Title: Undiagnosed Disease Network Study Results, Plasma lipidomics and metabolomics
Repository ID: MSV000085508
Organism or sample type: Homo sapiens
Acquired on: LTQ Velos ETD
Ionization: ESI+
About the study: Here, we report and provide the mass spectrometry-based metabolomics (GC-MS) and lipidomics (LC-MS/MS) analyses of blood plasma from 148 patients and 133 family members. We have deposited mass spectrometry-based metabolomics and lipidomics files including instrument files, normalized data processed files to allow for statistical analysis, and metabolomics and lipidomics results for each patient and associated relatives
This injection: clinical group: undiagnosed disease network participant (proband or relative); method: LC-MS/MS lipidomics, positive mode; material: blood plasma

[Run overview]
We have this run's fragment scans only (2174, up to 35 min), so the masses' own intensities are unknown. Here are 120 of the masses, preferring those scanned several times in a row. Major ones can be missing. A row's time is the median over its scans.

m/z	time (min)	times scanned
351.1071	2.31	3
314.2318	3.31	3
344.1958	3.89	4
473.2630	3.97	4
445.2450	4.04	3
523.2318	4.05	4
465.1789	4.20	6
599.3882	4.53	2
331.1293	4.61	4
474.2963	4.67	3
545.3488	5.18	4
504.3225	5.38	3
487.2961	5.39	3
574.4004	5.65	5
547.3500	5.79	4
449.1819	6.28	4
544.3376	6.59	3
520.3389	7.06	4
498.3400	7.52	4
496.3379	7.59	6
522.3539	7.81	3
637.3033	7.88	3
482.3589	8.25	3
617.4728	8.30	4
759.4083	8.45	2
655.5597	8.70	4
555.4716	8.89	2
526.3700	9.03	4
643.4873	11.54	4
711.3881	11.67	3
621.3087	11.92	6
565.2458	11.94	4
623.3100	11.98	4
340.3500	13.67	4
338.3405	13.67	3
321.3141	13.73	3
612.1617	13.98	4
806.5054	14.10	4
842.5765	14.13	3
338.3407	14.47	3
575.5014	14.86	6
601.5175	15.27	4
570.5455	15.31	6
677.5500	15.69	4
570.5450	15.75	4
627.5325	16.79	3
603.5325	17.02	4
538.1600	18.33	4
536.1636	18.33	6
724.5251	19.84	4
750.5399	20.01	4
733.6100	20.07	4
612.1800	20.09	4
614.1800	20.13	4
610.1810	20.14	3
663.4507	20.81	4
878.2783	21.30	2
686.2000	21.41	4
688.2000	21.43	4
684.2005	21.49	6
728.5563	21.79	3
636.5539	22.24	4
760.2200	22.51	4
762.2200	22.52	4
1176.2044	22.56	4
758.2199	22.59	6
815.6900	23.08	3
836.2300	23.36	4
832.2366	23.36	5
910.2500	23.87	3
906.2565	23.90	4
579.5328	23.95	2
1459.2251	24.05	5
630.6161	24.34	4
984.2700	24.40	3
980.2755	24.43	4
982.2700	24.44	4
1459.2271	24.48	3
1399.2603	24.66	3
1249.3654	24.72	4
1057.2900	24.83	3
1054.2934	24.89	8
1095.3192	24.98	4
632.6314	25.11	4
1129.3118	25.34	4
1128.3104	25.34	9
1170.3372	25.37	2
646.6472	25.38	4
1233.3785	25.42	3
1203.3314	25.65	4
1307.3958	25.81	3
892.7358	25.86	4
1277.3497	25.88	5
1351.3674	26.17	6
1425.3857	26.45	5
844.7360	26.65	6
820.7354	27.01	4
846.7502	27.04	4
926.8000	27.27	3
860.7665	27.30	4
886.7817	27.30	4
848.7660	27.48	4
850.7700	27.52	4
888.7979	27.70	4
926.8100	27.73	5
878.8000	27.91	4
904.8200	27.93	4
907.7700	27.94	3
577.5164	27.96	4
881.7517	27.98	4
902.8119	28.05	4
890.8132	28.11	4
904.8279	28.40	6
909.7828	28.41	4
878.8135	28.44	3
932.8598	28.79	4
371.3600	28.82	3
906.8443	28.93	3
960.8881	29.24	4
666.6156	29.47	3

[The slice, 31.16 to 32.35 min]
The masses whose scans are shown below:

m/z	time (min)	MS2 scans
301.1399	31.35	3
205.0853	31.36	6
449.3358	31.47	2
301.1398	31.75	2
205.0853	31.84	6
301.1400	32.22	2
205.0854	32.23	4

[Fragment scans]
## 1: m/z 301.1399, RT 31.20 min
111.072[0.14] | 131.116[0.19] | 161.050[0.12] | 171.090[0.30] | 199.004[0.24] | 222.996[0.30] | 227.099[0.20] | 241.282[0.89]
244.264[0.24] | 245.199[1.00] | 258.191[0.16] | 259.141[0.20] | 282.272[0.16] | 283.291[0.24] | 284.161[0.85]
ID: Best ion formula, uncertain: C16H22NaO4+. A better scan would help confirm this.

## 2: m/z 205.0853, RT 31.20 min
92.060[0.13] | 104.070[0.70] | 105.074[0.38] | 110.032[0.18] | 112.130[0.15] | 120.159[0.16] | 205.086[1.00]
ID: Best ion formula, uncertain: C12H13O3+. A better scan would help confirm this.

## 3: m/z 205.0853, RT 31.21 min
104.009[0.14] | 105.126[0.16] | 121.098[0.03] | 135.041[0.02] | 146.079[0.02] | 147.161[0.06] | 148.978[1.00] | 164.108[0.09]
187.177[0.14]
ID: Best ion formula, uncertain: C12H13O3+. A better scan would help confirm this. Some main peaks are unassigned, so the spectrum may be mixed.

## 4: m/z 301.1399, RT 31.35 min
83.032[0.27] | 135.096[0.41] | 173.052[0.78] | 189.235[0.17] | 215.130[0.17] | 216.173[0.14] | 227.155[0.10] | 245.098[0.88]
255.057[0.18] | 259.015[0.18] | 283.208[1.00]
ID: Best ion formula, uncertain: C16H22NaO4+. A better scan would help confirm this.

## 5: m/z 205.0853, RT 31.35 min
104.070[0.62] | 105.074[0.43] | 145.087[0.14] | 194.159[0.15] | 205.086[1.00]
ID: Best ion formula, uncertain: C12H13O3+. A better scan would help confirm this.

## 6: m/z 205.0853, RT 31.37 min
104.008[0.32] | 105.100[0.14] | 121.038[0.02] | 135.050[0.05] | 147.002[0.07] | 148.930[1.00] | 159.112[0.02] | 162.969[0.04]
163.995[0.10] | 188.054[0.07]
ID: Best ion formula, uncertain: C12H13O3+. A better scan would help confirm this. Some main peaks are unassigned, so the spectrum may be mixed.

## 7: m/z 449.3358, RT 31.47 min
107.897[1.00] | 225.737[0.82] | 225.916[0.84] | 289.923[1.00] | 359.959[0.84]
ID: Best ion formula, uncertain: C26H45N2O4+. A better scan would help confirm this.

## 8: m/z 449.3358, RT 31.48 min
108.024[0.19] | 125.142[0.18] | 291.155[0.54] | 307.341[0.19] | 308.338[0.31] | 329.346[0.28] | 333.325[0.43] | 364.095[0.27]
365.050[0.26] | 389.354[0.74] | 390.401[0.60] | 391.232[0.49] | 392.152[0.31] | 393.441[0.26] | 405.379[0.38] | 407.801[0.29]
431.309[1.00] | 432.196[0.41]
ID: Best ion formula, uncertain: C26H45N2O4+. A better scan would help confirm this.

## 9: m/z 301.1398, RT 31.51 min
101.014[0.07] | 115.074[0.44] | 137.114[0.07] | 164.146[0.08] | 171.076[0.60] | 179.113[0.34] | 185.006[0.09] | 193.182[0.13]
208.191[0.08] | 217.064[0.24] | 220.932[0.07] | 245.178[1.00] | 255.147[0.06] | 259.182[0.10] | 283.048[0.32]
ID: Best ion formula, uncertain: C16H22NaO4+. A better scan would help confirm this.

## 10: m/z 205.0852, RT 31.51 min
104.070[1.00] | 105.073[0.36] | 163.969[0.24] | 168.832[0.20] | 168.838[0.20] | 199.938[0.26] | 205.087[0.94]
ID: Best ion formula, uncertain: C12H13O3+. A better scan would help confirm this.

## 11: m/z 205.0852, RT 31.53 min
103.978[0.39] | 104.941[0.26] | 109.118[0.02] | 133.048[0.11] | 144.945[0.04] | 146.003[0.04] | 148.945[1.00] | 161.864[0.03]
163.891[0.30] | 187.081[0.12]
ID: Best ion formula, uncertain: C12H13O3+. A better scan would help confirm this. Some main peaks are unassigned, so the spectrum may be mixed.

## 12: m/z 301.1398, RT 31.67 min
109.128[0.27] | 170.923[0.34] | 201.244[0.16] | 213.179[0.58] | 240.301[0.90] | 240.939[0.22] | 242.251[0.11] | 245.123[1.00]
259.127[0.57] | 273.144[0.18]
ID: Best ion formula, uncertain: C16H22NaO4+. A better scan would help confirm this.

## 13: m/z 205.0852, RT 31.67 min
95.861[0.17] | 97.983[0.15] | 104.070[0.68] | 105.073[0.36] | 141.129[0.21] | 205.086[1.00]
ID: Ion formula C12H13O3+; adduct and structure open. A better scan would help confirm this.

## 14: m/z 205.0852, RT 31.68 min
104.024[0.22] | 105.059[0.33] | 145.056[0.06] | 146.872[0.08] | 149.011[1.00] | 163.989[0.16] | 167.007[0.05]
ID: Best ion formula, uncertain: C12H13O3+. A better scan would help confirm this. Some main peaks are unassigned, so the spectrum may be mixed.

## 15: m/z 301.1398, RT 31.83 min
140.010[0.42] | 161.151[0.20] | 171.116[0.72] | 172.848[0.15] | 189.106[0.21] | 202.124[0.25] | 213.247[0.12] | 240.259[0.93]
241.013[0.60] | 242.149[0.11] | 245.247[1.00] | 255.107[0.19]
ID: Best ion formula, uncertain: C16H22NaO4+. A better scan would help confirm this.

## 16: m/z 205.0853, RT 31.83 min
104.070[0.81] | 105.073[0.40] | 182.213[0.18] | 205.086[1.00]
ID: Ion formula C12H13O3+; adduct and structure open. A better scan would help confirm this.

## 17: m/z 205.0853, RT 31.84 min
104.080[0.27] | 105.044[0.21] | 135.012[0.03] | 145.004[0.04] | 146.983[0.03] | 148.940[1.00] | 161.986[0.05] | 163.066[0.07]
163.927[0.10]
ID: Ion formula C12H13O3+; adduct and structure open. A better scan would help confirm this. Some main peaks are unassigned, so the spectrum may be mixed.

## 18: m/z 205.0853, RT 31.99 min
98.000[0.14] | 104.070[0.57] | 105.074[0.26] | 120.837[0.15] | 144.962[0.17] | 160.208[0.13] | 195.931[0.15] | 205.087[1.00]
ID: Best ion formula, uncertain: C12H13O3+. A better scan would help confirm this.

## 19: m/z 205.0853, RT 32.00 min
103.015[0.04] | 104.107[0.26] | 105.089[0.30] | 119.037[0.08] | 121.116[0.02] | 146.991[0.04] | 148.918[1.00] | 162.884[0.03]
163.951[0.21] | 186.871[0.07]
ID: Ion formula C12H13O3+; adduct and structure open. A better scan would help confirm this. Some main peaks are unassigned, so the spectrum may be mixed.

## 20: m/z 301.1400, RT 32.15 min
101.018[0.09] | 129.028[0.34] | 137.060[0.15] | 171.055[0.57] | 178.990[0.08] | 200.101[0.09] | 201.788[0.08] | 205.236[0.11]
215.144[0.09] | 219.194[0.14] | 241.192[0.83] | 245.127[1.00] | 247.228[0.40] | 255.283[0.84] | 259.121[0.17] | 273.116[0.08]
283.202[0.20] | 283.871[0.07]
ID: Best ion formula, uncertain: C16H22NaO4+. A better scan would help confirm this.

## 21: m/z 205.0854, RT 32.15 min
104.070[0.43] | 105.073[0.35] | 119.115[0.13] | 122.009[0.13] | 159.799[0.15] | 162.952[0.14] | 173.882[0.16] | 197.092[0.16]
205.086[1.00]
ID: Best ion formula, uncertain: C12H13O3+. A better scan would help confirm this.

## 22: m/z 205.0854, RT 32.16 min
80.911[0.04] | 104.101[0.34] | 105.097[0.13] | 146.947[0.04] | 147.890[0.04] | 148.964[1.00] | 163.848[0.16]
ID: Best ion formula, uncertain: C12H13O3+. A better scan would help confirm this. Some main peaks are unassigned, so the spectrum may be mixed.

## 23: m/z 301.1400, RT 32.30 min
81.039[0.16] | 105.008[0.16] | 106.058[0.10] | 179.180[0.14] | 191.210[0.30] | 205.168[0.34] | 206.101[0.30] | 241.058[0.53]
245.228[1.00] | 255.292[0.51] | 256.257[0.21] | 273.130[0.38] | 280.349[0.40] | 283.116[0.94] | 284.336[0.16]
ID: Best ion formula, uncertain: C16H22NaO4+. A better scan would help confirm this.

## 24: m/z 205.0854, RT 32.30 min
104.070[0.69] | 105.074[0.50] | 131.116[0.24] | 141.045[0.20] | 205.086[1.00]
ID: Best ion formula, uncertain: C12H13O3+. A better scan would help confirm this.

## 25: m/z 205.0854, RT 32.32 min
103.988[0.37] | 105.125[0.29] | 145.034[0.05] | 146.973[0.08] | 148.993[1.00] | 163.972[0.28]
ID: Best ion formula, uncertain: C12H13O3+. A better scan would help confirm this. Some main peaks are unassigned, so the spectrum may be mixed.

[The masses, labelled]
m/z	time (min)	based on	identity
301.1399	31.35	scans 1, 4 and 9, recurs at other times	tentatively C16H22NaO4+ (perhaps background, or a peak's tail)
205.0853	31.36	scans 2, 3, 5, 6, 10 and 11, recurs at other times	tentatively C12H13O3+ (perhaps background, or a peak's tail)
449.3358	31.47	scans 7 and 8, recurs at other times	tentatively C26H45N2O4+ (perhaps background, or a peak's tail)
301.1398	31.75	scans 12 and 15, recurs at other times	tentatively C16H22NaO4+ (perhaps background, or a peak's tail)
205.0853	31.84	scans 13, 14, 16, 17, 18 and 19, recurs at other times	probably C12H13O3+ (perhaps background, or a peak's tail)
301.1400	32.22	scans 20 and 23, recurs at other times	tentatively C16H22NaO4+ (perhaps background, or a peak's tail)
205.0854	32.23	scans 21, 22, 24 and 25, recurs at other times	tentatively C12H13O3+ (perhaps background, or a peak's tail)